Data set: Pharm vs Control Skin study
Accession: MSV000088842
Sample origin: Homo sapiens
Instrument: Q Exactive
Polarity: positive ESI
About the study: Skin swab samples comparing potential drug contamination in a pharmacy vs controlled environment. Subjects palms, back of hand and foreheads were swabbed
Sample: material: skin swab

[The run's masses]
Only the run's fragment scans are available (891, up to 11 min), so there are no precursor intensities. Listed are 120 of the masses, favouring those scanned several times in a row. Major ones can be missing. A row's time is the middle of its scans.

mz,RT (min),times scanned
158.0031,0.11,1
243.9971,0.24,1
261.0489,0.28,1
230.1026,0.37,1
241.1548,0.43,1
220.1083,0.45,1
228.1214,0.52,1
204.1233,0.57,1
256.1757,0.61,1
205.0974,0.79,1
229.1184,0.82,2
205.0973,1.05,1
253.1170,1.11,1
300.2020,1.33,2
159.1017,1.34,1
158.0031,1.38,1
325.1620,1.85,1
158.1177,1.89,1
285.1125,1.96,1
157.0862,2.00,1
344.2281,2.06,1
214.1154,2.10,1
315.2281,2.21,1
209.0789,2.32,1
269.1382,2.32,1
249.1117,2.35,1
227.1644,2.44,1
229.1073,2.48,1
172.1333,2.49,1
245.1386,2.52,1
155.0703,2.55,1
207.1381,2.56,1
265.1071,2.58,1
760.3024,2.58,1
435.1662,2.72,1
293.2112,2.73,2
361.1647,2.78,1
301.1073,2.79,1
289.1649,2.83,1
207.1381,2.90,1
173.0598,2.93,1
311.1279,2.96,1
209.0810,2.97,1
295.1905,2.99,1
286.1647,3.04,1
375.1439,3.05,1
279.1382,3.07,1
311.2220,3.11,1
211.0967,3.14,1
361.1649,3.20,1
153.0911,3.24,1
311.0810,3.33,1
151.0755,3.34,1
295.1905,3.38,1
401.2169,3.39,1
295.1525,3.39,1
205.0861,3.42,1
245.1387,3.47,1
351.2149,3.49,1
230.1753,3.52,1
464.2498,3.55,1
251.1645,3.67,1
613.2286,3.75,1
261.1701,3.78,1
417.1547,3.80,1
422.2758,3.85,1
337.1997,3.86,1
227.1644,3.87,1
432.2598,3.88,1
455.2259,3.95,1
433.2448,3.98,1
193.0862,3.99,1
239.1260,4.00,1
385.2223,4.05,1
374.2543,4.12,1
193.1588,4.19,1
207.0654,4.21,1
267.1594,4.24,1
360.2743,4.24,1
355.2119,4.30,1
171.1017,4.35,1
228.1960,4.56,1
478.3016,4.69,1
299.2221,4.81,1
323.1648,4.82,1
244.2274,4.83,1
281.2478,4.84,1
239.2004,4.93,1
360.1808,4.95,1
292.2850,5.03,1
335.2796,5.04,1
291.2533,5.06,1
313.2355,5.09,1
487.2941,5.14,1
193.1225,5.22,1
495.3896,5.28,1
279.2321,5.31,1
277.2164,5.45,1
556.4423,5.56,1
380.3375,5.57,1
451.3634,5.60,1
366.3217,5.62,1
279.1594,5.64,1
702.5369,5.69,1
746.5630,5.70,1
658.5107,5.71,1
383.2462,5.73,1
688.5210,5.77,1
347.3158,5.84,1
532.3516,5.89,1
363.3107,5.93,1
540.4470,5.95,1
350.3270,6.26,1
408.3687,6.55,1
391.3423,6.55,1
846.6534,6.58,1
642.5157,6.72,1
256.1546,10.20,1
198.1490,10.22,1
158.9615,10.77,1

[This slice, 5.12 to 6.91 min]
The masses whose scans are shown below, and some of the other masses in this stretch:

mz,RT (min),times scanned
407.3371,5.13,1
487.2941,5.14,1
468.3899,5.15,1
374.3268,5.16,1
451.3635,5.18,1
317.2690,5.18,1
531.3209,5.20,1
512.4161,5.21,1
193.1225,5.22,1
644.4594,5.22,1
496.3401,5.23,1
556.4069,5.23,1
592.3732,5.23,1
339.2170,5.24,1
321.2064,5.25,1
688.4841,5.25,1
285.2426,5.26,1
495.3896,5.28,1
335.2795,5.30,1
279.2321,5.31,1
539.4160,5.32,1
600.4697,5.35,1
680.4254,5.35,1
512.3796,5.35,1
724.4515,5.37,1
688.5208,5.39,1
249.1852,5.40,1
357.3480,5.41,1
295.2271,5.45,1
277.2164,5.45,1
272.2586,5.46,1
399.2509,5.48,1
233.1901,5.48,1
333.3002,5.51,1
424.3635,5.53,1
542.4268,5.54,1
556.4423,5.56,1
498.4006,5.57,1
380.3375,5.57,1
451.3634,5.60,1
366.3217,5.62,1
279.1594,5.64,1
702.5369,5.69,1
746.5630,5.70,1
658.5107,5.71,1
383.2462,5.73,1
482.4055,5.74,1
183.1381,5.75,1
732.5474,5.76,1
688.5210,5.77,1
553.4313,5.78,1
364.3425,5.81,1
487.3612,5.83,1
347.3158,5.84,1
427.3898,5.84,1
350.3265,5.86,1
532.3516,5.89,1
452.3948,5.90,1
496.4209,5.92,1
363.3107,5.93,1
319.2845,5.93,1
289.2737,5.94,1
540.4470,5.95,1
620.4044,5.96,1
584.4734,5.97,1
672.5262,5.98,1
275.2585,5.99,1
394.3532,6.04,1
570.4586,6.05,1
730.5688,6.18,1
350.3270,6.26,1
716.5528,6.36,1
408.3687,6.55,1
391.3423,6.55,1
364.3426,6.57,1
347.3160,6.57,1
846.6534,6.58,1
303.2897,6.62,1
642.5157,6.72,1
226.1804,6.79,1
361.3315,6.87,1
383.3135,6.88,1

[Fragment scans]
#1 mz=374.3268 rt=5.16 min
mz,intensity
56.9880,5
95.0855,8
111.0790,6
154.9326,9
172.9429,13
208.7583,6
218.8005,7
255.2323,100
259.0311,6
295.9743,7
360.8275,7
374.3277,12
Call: Ion formula probably C21H44NO4+.
Annotated peaks: 374.3277 = C21H44NO4+ (precursor); 255.2323 = C16H31O2+ (loss of C5H13NO2); 95.0855 = C7H11+

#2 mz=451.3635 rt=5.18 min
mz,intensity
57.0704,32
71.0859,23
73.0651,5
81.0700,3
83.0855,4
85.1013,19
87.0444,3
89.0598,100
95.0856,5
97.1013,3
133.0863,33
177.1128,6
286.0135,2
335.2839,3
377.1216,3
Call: Tentatively Hexaethylene glycol monododecyl ether, CCCCCCCCCCCCOCCOCCOCCOCCOCCOCCO or a related isomer (C24H50O7, [M+H]+). Likely class: Organooxygen compounds.
Annotated peaks: 95.0856 = C7H11+; 85.1013 = C6H13+; 83.0855 = C6H11+; 73.0651 = C4H9O+; 71.0859 = C5H11+; 57.0704 = C4H9+

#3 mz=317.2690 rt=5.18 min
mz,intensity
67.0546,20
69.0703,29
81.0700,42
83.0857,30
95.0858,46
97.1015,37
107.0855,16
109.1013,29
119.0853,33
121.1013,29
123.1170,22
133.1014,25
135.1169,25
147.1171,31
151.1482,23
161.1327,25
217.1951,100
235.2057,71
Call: Likely formula C18H36O4 ([M+H]+, ion C18H37O4+).
Annotated peaks: 235.2057 = C16H27O+; 217.1951 = C16H25+; 161.1327 = C12H17+; 151.1482 = C11H19+; 147.1171 = C11H15+; 135.1169 = C10H15+; 133.1014 = C10H13+; 123.1170 = C9H15+; 121.1013 = C9H13+; 119.0853 = C9H11+; 109.1013 = C8H13+; 107.0855 = C8H11+; 97.1015 = C7H13+; 95.0858 = C7H11+; 83.0857 = C6H11+; 81.0700 = C6H9+; 69.0703 = C5H9+; 67.0546 = C5H7+

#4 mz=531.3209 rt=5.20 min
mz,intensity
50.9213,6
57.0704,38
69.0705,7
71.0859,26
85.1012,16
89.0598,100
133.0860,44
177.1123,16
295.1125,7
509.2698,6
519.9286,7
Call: Likely CCCCCCCCCCCCOCCOCCOCCOCCOCCOCCOS(=O)(=O)O or a close isomer (C24H50O10S, [M+H]+).
Annotated peaks: 177.1123 = C8H17O4+; 133.0860 = C6H13O3+; 89.0598 = C4H9O2+; 85.1012 = C6H13+; 71.0859 = C5H11+; 69.0705 = C5H9+; 57.0704 = C4H9+

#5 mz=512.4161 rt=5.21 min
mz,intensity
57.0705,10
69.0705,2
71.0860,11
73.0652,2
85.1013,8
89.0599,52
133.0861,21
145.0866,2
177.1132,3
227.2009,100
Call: Likely formula C26H54O8 ([M+NH4]+, ion C26H58NO8+). Likely class: Organooxygen compounds.
Annotated peaks: 227.2009 = C14H27O2+; 133.0861 = C6H13O3+; 89.0599 = C4H9O2+; 85.1013 = C6H13+; 71.0860 = C5H11+; 57.0705 = C4H9+
Ranked candidates for C26H54O8 [M+NH4]+: 0.49 Dodecylheptaglycol, CCCCCCCCCCCCOCCOCCOCCOCCOCCOCCOCCO; 0.51 something else

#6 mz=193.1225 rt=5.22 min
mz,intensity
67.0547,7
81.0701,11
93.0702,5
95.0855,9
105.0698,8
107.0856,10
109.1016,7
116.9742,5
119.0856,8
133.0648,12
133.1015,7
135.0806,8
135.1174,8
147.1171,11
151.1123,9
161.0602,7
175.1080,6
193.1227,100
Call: Composition C12H17O2+; not identified further.
Annotated peaks: 193.1227 = C12H17O2+ (precursor); 151.1123 = C10H15O+ (loss of C2H2O); 147.1171 = C11H15+ (loss of CH2O2); 135.1174 = C10H15+ (loss of C2H2O2); 135.0806 = C9H11O+ (loss of C3H6O); 133.1015 = C10H13+ (loss of C2H4O2); 133.0648 = C9H9O+ (loss of C3H8O); 119.0856 = C9H11+ (loss of C3H6O2); 109.1016 = C8H13+ (loss of C4H4O2); 107.0856 = C8H11+ (loss of C4H6O2); 105.0698 = C8H9+ (loss of C4H8O2); 95.0855 = C7H11+ (loss of C5H6O2); 93.0702 = C7H9+ (loss of C5H8O2); 81.0701 = C6H9+ (loss of C6H8O2); 67.0547 = C5H7+ (loss of C7H10O2)

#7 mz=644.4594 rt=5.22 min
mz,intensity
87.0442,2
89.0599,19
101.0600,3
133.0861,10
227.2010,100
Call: Likely formula C31H62O12 ([M+NH4]+, ion C31H66NO12+).
Annotated peaks: 227.2010 = C14H27O2+; 133.0861 = C6H13O3+; 89.0599 = C4H9O2+
Ranked candidates for C31H62O12 [M+NH4]+: 0.21 CCCCCCCCCCCC(=O)OCCOCCOCCOCCOCCOCCOCCOCCOCC(O)CO; 0.06 CCCCCCCCCCCC(=O)OCCOCCOCCOCCOCC(O)COCCOCCOCCOCCO (in silico); 0.05 CCCCCCCCCCCC(=O)OCCOCC(O)COCCOCCOCCOCCOCCOCCOCCO (in silico); 0.68 something else

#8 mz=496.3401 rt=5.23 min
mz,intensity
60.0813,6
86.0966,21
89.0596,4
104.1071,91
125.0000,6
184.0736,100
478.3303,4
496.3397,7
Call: Lipid: LPC 16:0 (C24H50NO7P, [M+H]+).
Annotated peaks: 496.3397 = C24H51NO7P+ (precursor); 184.0736 = C5H15NO4P+; 125.0000 = C2H6O4P+; 104.1071 = C5H14NO+; 86.0966 = C5H12N+; 60.0813 = C3H10N+

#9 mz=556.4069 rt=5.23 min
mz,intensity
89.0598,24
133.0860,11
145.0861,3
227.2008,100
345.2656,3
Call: Likely formula C27H54O10 ([M+NH4]+, ion C27H58NO10+). Likely class: Glycerolipids.
Annotated peaks: 227.2008 = C14H27O2+; 133.0860 = C6H13O3+; 89.0598 = C4H9O2+
Ranked candidates for C27H54O10 [M+NH4]+: 0.09 CCCCCCCCCCCC(=O)OCCOCC(O)COCCOCCOCCOCCOCCO (in silico); 0.07 CCCCCCCCCCCC(=O)OCCOCCOCC(O)COCCOCCOCCOCCO (in silico); 0.84 something else

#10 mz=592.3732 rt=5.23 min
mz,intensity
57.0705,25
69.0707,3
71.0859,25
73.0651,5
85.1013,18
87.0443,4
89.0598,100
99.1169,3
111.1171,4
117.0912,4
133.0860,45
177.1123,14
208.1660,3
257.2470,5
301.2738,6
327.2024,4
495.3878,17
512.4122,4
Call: Tentatively CCCCCCCCCCCCOCCOCCOCCOCCOCCOCCOCCOS(=O)(=O)O or a related isomer (C26H54O11S, [M+NH4]+). Likely class: Organic sulfuric acids and derivatives.
Annotated peaks: 327.2024 = C14H31O8+; 301.2738 = C18H37O3+; 257.2470 = C16H33O2+; 177.1123 = C8H17O4+; 133.0860 = C6H13O3+; 89.0598 = C4H9O2+; 87.0443 = C4H7O2+; 85.1013 = C6H13+; 73.0651 = C4H9O+; 71.0859 = C5H11+; 57.0705 = C4H9+

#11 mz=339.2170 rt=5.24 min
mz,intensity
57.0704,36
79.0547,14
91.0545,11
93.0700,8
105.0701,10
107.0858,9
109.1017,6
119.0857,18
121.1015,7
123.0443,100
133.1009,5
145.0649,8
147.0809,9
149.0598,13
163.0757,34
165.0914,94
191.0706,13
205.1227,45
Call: Likely formula C19H30O5 ([M+H]+, ion C19H31O5+).
Annotated peaks: 205.1227 = C13H17O2+ (loss of C6H14O3); 165.0914 = C10H13O2+ (loss of C9H18O3); 163.0757 = C10H11O2+ (loss of C9H20O3); 149.0598 = C9H9O2+ (loss of C10H22O3); 147.0809 = C10H11O+ (loss of C9H20O4); 145.0649 = C10H9O+; 133.1009 = C10H13+; 123.0443 = C7H7O2+; 121.1015 = C9H13+; 119.0857 = C9H11+; 109.1017 = C8H13+; 107.0858 = C8H11+; 105.0701 = C8H9+; 93.0700 = C7H9+; 91.0545 = C7H7+; 79.0547 = C6H7+; 57.0704 = C4H9+

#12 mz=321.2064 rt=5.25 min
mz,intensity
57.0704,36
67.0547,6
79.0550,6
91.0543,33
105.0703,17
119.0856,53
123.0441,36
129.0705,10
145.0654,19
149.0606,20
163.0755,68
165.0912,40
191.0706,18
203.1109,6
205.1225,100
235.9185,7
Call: Elutes with scan 11, and together they fit one molecule, C19H30O5, as [M+H]+ there and [M+H-H2O]+ here. The ion is then C19H29O4+.
Annotated peaks: 205.1225 = C13H17O2+ (loss of C6H12O2); 191.0706 = C11H11O3+ (loss of C8H18O); 165.0912 = C10H13O2+ (loss of C9H16O2); 163.0755 = C10H11O2+ (loss of C9H18O2); 149.0606 = C9H9O2+ (loss of C10H20O2); 145.0654 = C10H9O+ (loss of C9H20O3); 129.0705 = C10H9+ (loss of C9H20O4); 123.0441 = C7H7O2+ (loss of C12H22O2); 119.0856 = C9H11+; 105.0703 = C8H9+; 91.0543 = C7H7+; 79.0550 = C6H7+; 67.0547 = C5H7+; 57.0704 = C4H9+
Ranked candidates for C19H28O4 [M+H]+: 0.09 CC(C)COC(=O)C1=C(C(=O)OCC(C)C)C2C=CC1C2(C)C; 0.05 4-[3,4-bis(2-methylpropoxy)phenyl]pent-3-enoic acid, CC(=CCC(=O)O)c1ccc(OCC(C)C)c(OCC(C)C)c1; 0.04 CC1(C(=O)O)CCc2c(cc(C(C)(C)C)c(O)c2C(C)(C)C)O1; 0.03 CC(C)COC(=O)C1=C(C(=O)OCC(C)C)C=CC(C)(C)C=C1; 0.79 something else

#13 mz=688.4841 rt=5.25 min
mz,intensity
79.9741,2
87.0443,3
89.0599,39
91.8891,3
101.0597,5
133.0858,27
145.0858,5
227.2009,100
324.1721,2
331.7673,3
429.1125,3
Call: Likely formula C33H66O13 ([M+NH4]+, ion C33H70NO13+).
Annotated peaks: 227.2009 = C14H27O2+; 145.0858 = C7H13O3+; 133.0858 = C6H13O3+; 101.0597 = C5H9O2+; 89.0599 = C4H9O2+
Ranked candidates for C33H66O13 [M+NH4]+: 0.09 CCCCCCCCCCCC(=O)OCCOCCOCCOCCOCCOCC(O)COCCOCCOCCOCCO (in silico); 0.05 CCCCCCCCCCCC(=O)OCCOCCOCCOCCOCCOCCOCCOCCOCCOCC(O)CO (in silico); 0.86 something else

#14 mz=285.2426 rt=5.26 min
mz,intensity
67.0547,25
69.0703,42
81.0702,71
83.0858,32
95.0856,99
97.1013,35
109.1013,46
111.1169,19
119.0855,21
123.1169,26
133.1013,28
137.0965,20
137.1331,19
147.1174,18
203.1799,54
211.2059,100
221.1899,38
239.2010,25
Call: Likely formula C17H32O3 ([M+H]+, ion C17H33O3+).
Annotated peaks: 239.2010 = C15H27O2+ (loss of C2H6O); 221.1899 = C15H25O+; 211.2059 = C14H27O+ (loss of C3H6O2); 203.1799 = C15H23+; 147.1174 = C11H15+; 137.1331 = C10H17+ (loss of C7H16O3); 137.0965 = C9H13O+; 133.1013 = C10H13+; 123.1169 = C9H15+ (loss of C8H18O3); 119.0855 = C9H11+; 111.1169 = C8H15+ (loss of C9H18O3); 109.1013 = C8H13+ (loss of C9H20O3); 97.1013 = C7H13+ (loss of C10H20O3); 95.0856 = C7H11+ (loss of C10H22O3); 83.0858 = C6H11+; 81.0702 = C6H9+; 69.0703 = C5H9+; 67.0547 = C5H7+

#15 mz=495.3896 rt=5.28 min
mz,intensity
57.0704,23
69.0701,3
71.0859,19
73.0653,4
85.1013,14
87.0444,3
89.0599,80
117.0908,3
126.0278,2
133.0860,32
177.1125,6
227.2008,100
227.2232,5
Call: Elutes with scan 5, and together they fit one molecule, C26H54O8, as [M+NH4]+ there and [M+H]+ here. That would make the ion C26H55O8+.
Annotated peaks: 227.2008 = C14H27O2+; 177.1125 = C8H17O4+; 133.0860 = C6H13O3+; 89.0599 = C4H9O2+; 85.1013 = C6H13+; 73.0653 = C4H9O+; 71.0859 = C5H11+; 57.0704 = C4H9+

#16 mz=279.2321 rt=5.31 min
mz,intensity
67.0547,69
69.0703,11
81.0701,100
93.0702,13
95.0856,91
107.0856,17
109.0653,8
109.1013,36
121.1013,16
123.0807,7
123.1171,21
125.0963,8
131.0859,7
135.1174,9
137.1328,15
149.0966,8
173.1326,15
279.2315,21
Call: Composition C18H31O2+; not identified further. Likely class: Fatty Acyls.
Annotated peaks: 279.2315 = C18H31O2+ (precursor); 149.0966 = C10H13O+ (loss of C8H18O); 137.1328 = C10H17+ (loss of C8H14O2); 135.1174 = C10H15+ (loss of C8H16O2); 131.0859 = C10H11+; 125.0963 = C8H13O+ (loss of C10H18O); 123.1171 = C9H15+ (loss of C9H16O2); 123.0807 = C8H11O+ (loss of C10H20O); 121.1013 = C9H13+ (loss of C9H18O2); 109.1013 = C8H13+ (loss of C10H18O2); 109.0653 = C7H9O+ (loss of C11H22O); 107.0856 = C8H11+ (loss of C10H20O2); 95.0856 = C7H11+ (loss of C11H20O2); 93.0702 = C7H9+ (loss of C11H22O2); 81.0701 = C6H9+ (loss of C12H22O2); 69.0703 = C5H9+; 67.0547 = C5H7+

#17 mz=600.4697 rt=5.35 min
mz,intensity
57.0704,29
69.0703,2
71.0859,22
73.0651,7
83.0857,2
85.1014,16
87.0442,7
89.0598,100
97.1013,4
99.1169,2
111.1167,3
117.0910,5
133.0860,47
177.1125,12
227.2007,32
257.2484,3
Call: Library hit: Polidocanol; C30H62O10; [M+NH4]+; CCCCCCCCCCCCOCCOCCOCCOCCOCCOCCOCCOCCOCCO. Branching and double-bond position are not determined by this spectrum. (Organic oxygen compounds > Organooxygen compounds).
Annotated peaks: 257.2484 = C16H33O2+; 177.1125 = C8H17O4+; 133.0860 = C6H13O3+; 117.0910 = C6H13O2+; 111.1167 = C8H15+; 99.1169 = C7H15+; 97.1013 = C7H13+; 89.0598 = C4H9O2+; 87.0442 = C4H7O2+; 85.1014 = C6H13+; 83.0857 = C6H11+; 73.0651 = C4H9O+; 71.0859 = C5H11+; 69.0703 = C5H9+; 57.0704 = C4H9+

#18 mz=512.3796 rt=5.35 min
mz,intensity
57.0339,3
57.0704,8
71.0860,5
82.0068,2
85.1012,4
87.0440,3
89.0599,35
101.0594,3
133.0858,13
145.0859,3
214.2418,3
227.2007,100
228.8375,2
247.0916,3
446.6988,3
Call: Likely formula C25H50O9 ([M+NH4]+, ion C25H54NO9+).
Annotated peaks: 227.2007 = C14H27O2+; 133.0858 = C6H13O3+; 89.0599 = C4H9O2+; 85.1012 = C6H13+; 71.0860 = C5H11+; 57.0704 = C4H9+

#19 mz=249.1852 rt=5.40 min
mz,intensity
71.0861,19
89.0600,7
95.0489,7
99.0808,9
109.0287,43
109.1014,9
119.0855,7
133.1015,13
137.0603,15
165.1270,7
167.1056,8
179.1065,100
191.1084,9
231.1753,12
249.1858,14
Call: Composition C16H25O2+; not identified further.
Annotated peaks: 249.1858 = C16H25O2+ (precursor); 231.1753 = C16H23O+ (loss of H2O); 179.1065 = C11H15O2+ (loss of C5H10); 165.1270 = C11H17O+ (loss of C5H8O); 137.0603 = C8H9O2+ (loss of C8H16); 133.1015 = C10H13+ (loss of C6H12O2); 119.0855 = C9H11+ (loss of C7H14O2); 109.1014 = C8H13+ (loss of C8H12O2); 109.0287 = C6H5O2+ (loss of C10H20); 99.0808 = C6H11O+ (loss of C10H14O); 95.0489 = C6H7O+ (loss of C10H18O); 71.0861 = C5H11+ (loss of C11H14O2)

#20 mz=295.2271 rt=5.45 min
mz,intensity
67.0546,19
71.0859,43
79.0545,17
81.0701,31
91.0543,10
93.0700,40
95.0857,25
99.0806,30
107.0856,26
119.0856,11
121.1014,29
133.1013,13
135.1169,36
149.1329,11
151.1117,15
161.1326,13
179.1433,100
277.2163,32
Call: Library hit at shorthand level: FA 18:3;O | C18H30O3 | [M+H]+. Only the carbons, unsaturation and extra oxygens of the chain are known. Belongs to fatty acid.
Annotated peaks: 277.2163 = C18H29O2+ (loss of H2O); 179.1433 = C12H19O+ (loss of C6H12O2); 161.1326 = C12H17+ (loss of C6H14O3); 151.1117 = C10H15O+ (loss of C8H16O2); 149.1329 = C11H17+ (loss of C7H14O3); 135.1169 = C10H15+ (loss of C8H16O3); 133.1013 = C10H13+ (loss of C8H18O3); 121.1014 = C9H13+ (loss of C9H18O3); 119.0856 = C9H11+ (loss of C9H20O3); 107.0856 = C8H11+ (loss of C10H20O3); 99.0806 = C6H11O+ (loss of C12H20O2); 95.0857 = C7H11+; 93.0700 = C7H9+; 91.0543 = C7H7+; 81.0701 = C6H9+; 79.0545 = C6H7+; 71.0859 = C5H11+; 67.0546 = C5H7+

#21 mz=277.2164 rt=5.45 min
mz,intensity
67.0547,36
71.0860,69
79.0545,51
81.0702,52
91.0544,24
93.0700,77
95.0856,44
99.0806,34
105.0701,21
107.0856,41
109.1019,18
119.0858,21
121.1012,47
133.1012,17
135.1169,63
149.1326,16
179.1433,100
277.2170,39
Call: Appears at about the same time as scan 20, and the two masses fit one molecule, C18H30O3, as [M+H]+ there and [M+H-H2O]+ here. That would make the ion C18H29O2+.
Annotated peaks: 277.2170 = C18H29O2+ (precursor); 179.1433 = C12H19O+ (loss of C6H10O); 149.1326 = C11H17+ (loss of C7H12O2); 135.1169 = C10H15+ (loss of C8H14O2); 133.1012 = C10H13+ (loss of C8H16O2); 121.1012 = C9H13+ (loss of C9H16O2); 119.0858 = C9H11+ (loss of C9H18O2); 109.1019 = C8H13+ (loss of C10H16O2); 107.0856 = C8H11+ (loss of C10H18O2); 105.0701 = C8H9+ (loss of C10H20O2); 99.0806 = C6H11O+ (loss of C12H18O); 95.0856 = C7H11+ (loss of C11H18O2); 93.0700 = C7H9+ (loss of C11H20O2); 91.0544 = C7H7+ (loss of C11H22O2); 81.0702 = C6H9+ (loss of C12H20O2); 79.0545 = C6H7+ (loss of C12H22O2); 71.0860 = C5H11+; 67.0547 = C5H7+

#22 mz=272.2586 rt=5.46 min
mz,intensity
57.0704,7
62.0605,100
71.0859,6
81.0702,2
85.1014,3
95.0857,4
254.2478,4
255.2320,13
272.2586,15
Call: C16H33NO2, seen as [M+H]+. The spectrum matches Myristoyl Ethanolamide, CCCCCCCCCCCCCC(=O)NCCO (MSI level 2). In shorthand, NAE 14:0. Chain isomers are possible. (Organic nitrogen compounds / Organonitrogen compounds).
Annotated peaks: 272.2586 = C16H34NO2+ (precursor); 254.2478 = C16H32NO+ (loss of H2O); 95.0857 = C7H11+; 85.1014 = C6H13+ (loss of C10H21NO2); 81.0702 = C6H9+; 71.0859 = C5H11+; 62.0605 = C2H8NO+; 57.0704 = C4H9+

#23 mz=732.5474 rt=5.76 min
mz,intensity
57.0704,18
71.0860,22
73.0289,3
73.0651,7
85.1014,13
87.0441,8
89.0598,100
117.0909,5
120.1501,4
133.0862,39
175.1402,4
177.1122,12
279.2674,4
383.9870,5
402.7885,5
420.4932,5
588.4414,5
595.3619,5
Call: Tentatively CCCCCCCCCCCCOCCOCCOCCOCCOCCOCCOCCOCCOCCOCCOCCOCCO or a related isomer (C36H74O13, [M+NH4]+). Likely class: Organooxygen compounds.
Annotated peaks: 177.1122 = C8H17O4+; 133.0862 = C6H13O3+; 117.0909 = C6H13O2+; 89.0598 = C4H9O2+; 87.0441 = C4H7O2+; 85.1014 = C6H13+; 73.0651 = C4H9O+; 71.0860 = C5H11+; 57.0704 = C4H9+

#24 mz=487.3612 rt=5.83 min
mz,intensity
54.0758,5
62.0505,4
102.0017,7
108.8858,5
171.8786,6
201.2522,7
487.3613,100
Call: Composition C25H52NaO7+; not identified further. This ion alone may not settle the call.

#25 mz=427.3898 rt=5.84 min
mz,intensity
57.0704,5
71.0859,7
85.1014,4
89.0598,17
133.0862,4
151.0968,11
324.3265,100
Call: Tentatively carboxymethyl-dimethyl-[3-(octadecanoylamino)propyl]azanium, CCCCCCCCCCCCCCCCCC(=O)NCCC[N+](C)(C)CC(=O)[O-] or a related isomer (C25H50N2O3, [M+H]+). Likely class: Carboxylic acids and derivatives.
Annotated peaks: 324.3265 = C21H42NO+ (loss of C4H9NO2); 85.1014 = C6H13+; 71.0859 = C5H11+; 57.0704 = C4H9+

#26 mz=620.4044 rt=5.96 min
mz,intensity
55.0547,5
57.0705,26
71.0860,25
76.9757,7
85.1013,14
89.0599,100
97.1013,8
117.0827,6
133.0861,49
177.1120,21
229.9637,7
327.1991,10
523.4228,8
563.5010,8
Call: Tentatively CCCCCCCCCCCCCCOCCOCCOCCOCCOCCOCCOCCOS(=O)(=O)O or a related isomer (C28H58O11S, [M+NH4]+). Likely class: Organic sulfuric acids and derivatives.
Annotated peaks: 327.1991 = C18H31O3S+; 177.1120 = C8H17O4+; 133.0861 = C6H13O3+; 97.1013 = C7H13+; 89.0599 = C4H9O2+; 85.1013 = C6H13+; 71.0860 = C5H11+; 57.0705 = C4H9+; 55.0547 = C4H7+

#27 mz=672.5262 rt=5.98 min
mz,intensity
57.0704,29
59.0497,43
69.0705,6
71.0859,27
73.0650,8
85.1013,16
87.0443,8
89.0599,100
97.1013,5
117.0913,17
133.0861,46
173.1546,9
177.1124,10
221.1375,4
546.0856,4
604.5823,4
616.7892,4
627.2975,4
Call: Tentatively CCCCCCCCCCCCCCOCCOCCOCCOCCOCCOCCOCCOCCOCCOCCO or a related isomer (C34H70O11, [M+NH4]+). Likely class: Organooxygen compounds.
Annotated peaks: 177.1124 = C8H17O4+; 173.1546 = C10H21O2+; 133.0861 = C6H13O3+; 117.0913 = C6H13O2+; 97.1013 = C7H13+; 89.0599 = C4H9O2+; 87.0443 = C4H7O2+; 85.1013 = C6H13+; 73.0650 = C4H9O+; 71.0859 = C5H11+; 69.0705 = C5H9+; 59.0497 = C3H7O+; 57.0704 = C4H9+

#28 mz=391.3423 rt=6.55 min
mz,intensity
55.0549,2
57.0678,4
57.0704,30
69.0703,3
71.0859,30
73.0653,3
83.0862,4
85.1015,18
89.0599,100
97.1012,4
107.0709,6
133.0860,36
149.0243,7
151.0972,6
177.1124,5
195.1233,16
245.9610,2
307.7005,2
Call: Tentatively 2-[2-[2-(2-tetradecoxyethoxy)ethoxy]ethoxy]ethanol, CCCCCCCCCCCCCCOCCOCCOCCOCCO or a related isomer (C22H46O5, [M+H]+). Likely class: Organooxygen compounds.
Annotated peaks: 195.1233 = C8H19O5+ (loss of C14H28); 151.0972 = C6H15O4+; 107.0709 = C4H11O3+; 85.1015 = C6H13+; 71.0859 = C5H11+; 57.0704 = C4H9+

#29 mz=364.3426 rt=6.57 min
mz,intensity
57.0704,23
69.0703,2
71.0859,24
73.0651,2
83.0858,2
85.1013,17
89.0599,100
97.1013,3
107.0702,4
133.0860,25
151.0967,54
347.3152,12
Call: Tentatively 2-[2-(2-tetradecoxyethoxy)ethoxy]ethanol, CCCCCCCCCCCCCCOCCOCCOCCO or a related isomer (C20H42O4, [M+NH4]+).
Annotated peaks: 347.3152 = C20H43O4+ (loss of NH3); 151.0967 = C6H15O4+; 85.1013 = C6H13+; 71.0859 = C5H11+; 57.0704 = C4H9+
Ranked candidates for C20H42O4 [M+NH4]+: 0.36 2-[2-(2-tetradecoxyethoxy)ethoxy]ethanol, CCCCCCCCCCCCCCOCCOCCOCCO; 0.64 something else

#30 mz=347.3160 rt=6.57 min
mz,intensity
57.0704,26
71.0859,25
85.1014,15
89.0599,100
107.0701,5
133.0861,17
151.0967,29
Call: Comes out with scan 29, and the two masses fit one molecule, C20H42O4, as [M+NH4]+ there and [M+H]+ here. Tentatively 2-[2-(2-tetradecoxyethoxy)ethoxy]ethanol, CCCCCCCCCCCCCCOCCOCCOCCO or a related isomer (C20H42O4, [M+H]+). Likely class: Organooxygen compounds.
Annotated peaks: 151.0967 = C6H15O4+ (loss of C14H28); 107.0701 = C4H11O3+; 85.1014 = C6H13+; 71.0859 = C5H11+; 57.0704 = C4H9+
Ranked candidates for C20H42O4 [M+H]+: 0.41 2-[2-(2-tetradecoxyethoxy)ethoxy]ethanol, CCCCCCCCCCCCCCOCCOCCOCCO; 0.59 something else

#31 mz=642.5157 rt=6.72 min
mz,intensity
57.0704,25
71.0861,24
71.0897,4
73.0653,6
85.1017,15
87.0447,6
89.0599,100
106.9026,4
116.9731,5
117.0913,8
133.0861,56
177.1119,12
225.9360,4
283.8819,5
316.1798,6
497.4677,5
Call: Tentatively CCCCCCCCCCCCCCCOCCOCCOCCOCCOCCOCCOCCOCCOCCO or a related isomer (C33H68O10, [M+NH4]+). Likely class: Organooxygen compounds.
Annotated peaks: 177.1119 = C8H17O4+; 133.0861 = C6H13O3+; 117.0913 = C6H13O2+; 89.0599 = C4H9O2+; 87.0447 = C4H7O2+; 85.1017 = C6H13+; 73.0653 = C4H9O+; 71.0861 = C5H11+; 57.0704 = C4H9+

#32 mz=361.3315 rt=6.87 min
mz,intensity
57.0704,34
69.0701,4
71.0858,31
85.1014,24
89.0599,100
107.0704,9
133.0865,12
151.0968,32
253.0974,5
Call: Tentatively 2-[2-(2-pentadecoxyethoxy)ethoxy]ethanol, CCCCCCCCCCCCCCCOCCOCCOCCO or a related isomer (C21H44O4, [M+H]+). Likely class: Organooxygen compounds.
Annotated peaks: 151.0968 = C6H15O4+; 107.0704 = C4H11O3+; 85.1014 = C6H13+; 71.0858 = C5H11+; 57.0704 = C4H9+
Ranked candidates for C21H44O4 [M+H]+: 0.39 2-[2-(2-pentadecoxyethoxy)ethoxy]ethanol, CCCCCCCCCCCCCCCOCCOCCOCCO; 0.61 something else

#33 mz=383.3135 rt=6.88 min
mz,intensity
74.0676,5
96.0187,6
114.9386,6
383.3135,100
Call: Comes out with scan 32, and the two masses fit one molecule, C21H44O4, as [M+H]+ there and [M+Na]+ here. So this ion is probably C21H44NaO4+.

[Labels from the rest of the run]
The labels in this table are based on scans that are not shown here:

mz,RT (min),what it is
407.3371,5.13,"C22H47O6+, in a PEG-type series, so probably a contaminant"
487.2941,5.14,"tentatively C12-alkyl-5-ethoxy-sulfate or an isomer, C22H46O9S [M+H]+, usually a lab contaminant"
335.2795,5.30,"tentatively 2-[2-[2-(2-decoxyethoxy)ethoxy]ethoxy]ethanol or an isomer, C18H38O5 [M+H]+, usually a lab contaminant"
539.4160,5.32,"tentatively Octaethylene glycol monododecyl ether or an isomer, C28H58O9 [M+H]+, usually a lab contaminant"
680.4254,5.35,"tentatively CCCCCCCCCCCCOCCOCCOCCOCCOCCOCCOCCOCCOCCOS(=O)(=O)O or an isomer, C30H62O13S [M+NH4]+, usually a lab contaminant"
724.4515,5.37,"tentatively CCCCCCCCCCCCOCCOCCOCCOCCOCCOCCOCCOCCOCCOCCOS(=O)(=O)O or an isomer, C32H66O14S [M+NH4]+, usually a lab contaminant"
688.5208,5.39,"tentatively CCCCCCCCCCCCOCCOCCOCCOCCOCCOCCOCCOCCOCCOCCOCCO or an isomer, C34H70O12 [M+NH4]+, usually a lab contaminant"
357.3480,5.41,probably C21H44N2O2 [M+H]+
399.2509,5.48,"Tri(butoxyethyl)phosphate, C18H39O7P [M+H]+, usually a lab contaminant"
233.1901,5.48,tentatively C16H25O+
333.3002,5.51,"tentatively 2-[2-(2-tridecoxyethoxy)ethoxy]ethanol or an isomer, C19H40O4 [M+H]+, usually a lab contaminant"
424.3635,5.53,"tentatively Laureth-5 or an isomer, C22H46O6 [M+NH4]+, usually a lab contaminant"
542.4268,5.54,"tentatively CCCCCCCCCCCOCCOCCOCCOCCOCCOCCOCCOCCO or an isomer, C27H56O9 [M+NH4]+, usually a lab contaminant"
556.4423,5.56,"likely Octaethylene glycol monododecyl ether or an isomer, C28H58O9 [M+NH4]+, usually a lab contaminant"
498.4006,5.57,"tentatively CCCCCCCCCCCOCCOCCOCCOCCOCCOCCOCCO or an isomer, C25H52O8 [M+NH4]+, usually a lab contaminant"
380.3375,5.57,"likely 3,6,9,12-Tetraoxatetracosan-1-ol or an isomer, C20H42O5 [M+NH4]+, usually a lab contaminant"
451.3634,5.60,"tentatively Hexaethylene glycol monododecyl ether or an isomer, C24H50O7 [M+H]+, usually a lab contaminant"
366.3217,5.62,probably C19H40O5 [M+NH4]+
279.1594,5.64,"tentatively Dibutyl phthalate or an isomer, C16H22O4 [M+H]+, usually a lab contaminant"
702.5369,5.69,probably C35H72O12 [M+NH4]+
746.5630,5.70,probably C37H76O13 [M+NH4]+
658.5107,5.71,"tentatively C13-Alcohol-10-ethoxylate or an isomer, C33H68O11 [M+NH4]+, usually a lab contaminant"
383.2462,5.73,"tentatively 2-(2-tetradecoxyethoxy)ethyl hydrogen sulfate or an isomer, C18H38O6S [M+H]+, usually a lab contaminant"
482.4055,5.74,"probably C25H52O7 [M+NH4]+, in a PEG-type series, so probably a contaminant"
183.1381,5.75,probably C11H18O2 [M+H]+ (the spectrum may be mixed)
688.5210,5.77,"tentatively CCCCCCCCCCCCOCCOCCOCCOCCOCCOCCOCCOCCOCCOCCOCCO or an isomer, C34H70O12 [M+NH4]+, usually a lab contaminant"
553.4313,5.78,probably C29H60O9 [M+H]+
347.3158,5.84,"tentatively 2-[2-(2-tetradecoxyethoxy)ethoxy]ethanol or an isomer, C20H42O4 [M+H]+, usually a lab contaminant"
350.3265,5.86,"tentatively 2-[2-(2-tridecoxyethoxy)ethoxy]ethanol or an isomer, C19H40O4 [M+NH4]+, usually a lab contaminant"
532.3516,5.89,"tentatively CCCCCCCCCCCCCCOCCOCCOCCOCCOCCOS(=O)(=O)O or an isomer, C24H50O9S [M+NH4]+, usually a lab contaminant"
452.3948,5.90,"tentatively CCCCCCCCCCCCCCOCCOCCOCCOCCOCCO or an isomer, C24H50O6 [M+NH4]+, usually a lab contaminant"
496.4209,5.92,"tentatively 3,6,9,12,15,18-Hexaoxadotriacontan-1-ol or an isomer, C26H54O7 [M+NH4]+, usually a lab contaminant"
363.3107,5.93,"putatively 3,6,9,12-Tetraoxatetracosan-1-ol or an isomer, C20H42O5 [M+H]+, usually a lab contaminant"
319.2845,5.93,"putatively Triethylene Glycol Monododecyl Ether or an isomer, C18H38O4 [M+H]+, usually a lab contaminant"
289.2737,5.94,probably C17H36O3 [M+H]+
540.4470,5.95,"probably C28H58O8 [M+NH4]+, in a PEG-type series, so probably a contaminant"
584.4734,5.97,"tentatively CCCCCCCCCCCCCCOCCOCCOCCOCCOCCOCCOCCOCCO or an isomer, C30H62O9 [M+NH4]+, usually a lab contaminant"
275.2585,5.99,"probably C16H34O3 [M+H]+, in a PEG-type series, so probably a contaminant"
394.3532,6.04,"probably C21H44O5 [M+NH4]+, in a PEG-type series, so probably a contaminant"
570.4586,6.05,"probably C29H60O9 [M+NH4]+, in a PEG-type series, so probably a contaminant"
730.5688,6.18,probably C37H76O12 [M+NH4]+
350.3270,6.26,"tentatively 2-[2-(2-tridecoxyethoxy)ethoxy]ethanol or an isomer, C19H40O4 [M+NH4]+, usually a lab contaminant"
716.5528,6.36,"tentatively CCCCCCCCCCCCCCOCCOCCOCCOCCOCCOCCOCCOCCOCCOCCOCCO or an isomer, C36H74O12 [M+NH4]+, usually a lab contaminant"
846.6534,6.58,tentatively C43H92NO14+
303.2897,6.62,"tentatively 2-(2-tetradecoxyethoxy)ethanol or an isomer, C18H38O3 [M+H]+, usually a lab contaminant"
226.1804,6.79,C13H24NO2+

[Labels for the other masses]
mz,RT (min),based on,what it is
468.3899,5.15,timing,"probably [M+NH4]+ of the molecule that gives 451.3635 (tentatively Hexaethylene glycol monododecyl ether or an isomer), usually a lab contaminant"
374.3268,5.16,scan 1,tentatively C21H44NO4+
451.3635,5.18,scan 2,"tentatively Hexaethylene glycol monododecyl ether or an isomer, C24H50O7 [M+H]+, usually a lab contaminant"
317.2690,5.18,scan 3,probably C18H36O4 [M+H]+
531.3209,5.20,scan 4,"likely CCCCCCCCCCCCOCCOCCOCCOCCOCCOCCOS(=O)(=O)O or an isomer, C24H50O10S [M+H]+, usually a lab contaminant"
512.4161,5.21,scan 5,"probably C26H54O8 [M+NH4]+, in a PEG-type series, so probably a contaminant"
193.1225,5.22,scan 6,C12H17O2+
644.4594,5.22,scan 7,probably C31H62O12 [M+NH4]+
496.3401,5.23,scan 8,"LPC 16:0, C24H50NO7P [M+H]+"
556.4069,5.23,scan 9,probably C27H54O10 [M+NH4]+
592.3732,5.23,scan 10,"tentatively CCCCCCCCCCCCOCCOCCOCCOCCOCCOCCOCCOS(=O)(=O)O or an isomer, C26H54O11S [M+NH4]+, usually a lab contaminant"
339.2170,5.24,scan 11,probably C19H30O5 [M+H]+
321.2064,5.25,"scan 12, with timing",probably [M+H-H2O]+ of the molecule that gives 339.2170 (C19H30O5)
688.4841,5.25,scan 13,probably C33H66O13 [M+NH4]+
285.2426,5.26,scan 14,probably C17H32O3 [M+H]+
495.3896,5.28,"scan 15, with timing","probably [M+H]+ of the molecule that gives 512.4161 (C26H54O8), in a PEG-type series, so probably a contaminant"
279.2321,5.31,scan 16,C18H31O2+
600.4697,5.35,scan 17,"putatively Polidocanol or an isomer, C30H62O10 [M+NH4]+, usually a lab contaminant"
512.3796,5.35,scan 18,probably C25H50O9 [M+NH4]+
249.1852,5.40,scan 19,C16H25O2+
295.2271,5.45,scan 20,"putatively FA 18:3;O, C18H30O3 [M+H]+"
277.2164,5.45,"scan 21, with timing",probably [M+H-H2O]+ of the molecule that gives 295.2271 (putatively FA 18:3;O)
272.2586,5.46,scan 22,"putatively Myristoyl Ethanolamide or an isomer, C16H33NO2 [M+H]+"
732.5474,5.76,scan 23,"tentatively CCCCCCCCCCCCOCCOCCOCCOCCOCCOCCOCCOCCOCCOCCOCCOCCO or an isomer, C36H74O13 [M+NH4]+, usually a lab contaminant"
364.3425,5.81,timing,"probably [M+NH4]+ of the molecule that gives 347.3158 (tentatively 2-[2-(2-tetradecoxyethoxy)ethoxy]ethanol or an isomer), usually a lab contaminant"
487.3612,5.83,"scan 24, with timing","probably [M+Na]+ of the molecule that gives 482.4055 (C25H52O7), in a PEG-type series, so probably a contaminant"
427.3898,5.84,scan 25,"tentatively carboxymethyl-dimethyl-[3-(octadecanoylamino)propyl]azanium or an isomer, C25H50N2O3 [M+H]+, usually a lab contaminant"
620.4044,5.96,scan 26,"tentatively CCCCCCCCCCCCCCOCCOCCOCCOCCOCCOCCOCCOS(=O)(=O)O or an isomer, C28H58O11S [M+NH4]+, usually a lab contaminant"
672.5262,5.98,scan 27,"tentatively CCCCCCCCCCCCCCOCCOCCOCCOCCOCCOCCOCCOCCOCCOCCO or an isomer, C34H70O11 [M+NH4]+, usually a lab contaminant"
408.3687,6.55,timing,"probably [M+NH4]+ of the molecule that gives 391.3423 (C22H46O5), usually a lab contaminant"
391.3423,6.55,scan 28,"tentatively 2-[2-[2-(2-tetradecoxyethoxy)ethoxy]ethoxy]ethanol or an isomer, C22H46O5 [M+H]+, usually a lab contaminant"
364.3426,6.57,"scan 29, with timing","probably [M+NH4]+ of the molecule that gives 347.3160 (tentatively 2-[2-(2-tetradecoxyethoxy)ethoxy]ethanol or an isomer), usually a lab contaminant"
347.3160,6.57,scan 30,"tentatively 2-[2-(2-tetradecoxyethoxy)ethoxy]ethanol or an isomer, C20H42O4 [M+H]+, usually a lab contaminant"
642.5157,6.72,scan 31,"tentatively CCCCCCCCCCCCCCCOCCOCCOCCOCCOCCOCCOCCOCCOCCO or an isomer, C33H68O10 [M+NH4]+, usually a lab contaminant"
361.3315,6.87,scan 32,"tentatively 2-[2-(2-pentadecoxyethoxy)ethoxy]ethanol or an isomer, C21H44O4 [M+H]+, usually a lab contaminant"
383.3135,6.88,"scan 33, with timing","probably [M+Na]+ of the molecule that gives 361.3315 (tentatively 2-[2-(2-pentadecoxyethoxy)ethoxy]ethanol or an isomer), usually a lab contaminant"

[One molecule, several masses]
- At 5.18 min, 2 masses probably come from one molecule, tentatively Hexaethylene glycol monododecyl ether or an isomer (C24H50O7), usually a lab contaminant: 451.3635 [M+H]+ and 468.3899 [M+NH4]+.
- At 5.21 min, 2 masses probably come from one molecule, C26H54O8, in a PEG-type series, so probably a contaminant: 512.4161 [M+NH4]+ and 495.3896 [M+H]+.
- At 5.24 min, 2 masses probably come from one molecule, C19H30O5: 339.2170 [M+H]+ and 321.2064 [M+H-H2O]+.
- At 5.45 min, 2 masses probably come from one molecule, putatively FA 18:3;O (C18H30O3): 295.2271 [M+H]+ and 277.2164 [M+H-H2O]+.
- At 5.74 min, 2 masses probably come from one molecule, C25H52O7, in a PEG-type series, so probably a contaminant: 482.4055 [M+NH4]+ and 487.3612 [M+Na]+.
- At 5.84 min, 2 masses probably come from one molecule, tentatively 2-[2-(2-tetradecoxyethoxy)ethoxy]ethanol or an isomer (C20H42O4), usually a lab contaminant: 347.3158 [M+H]+ and 364.3425 [M+NH4]+.
- At 6.55 min, 2 masses probably come from one molecule, tentatively 2-[2-[2-(2-tetradecoxyethoxy)ethoxy]ethoxy]ethanol or an isomer (C22H46O5), usually a lab contaminant: 391.3423 [M+H]+ and 408.3687 [M+NH4]+.
- At 6.57 min, 2 masses probably come from one molecule, tentatively 2-[2-(2-tetradecoxyethoxy)ethoxy]ethanol or an isomer (C20H42O4), usually a lab contaminant: 347.3160 [M+H]+ and 364.3426 [M+NH4]+.
- At 6.87 min, 2 masses probably come from one molecule, tentatively 2-[2-(2-pentadecoxyethoxy)ethoxy]ethanol or an isomer (C21H44O4), usually a lab contaminant: 361.3315 [M+H]+ and 383.3135 [M+Na]+.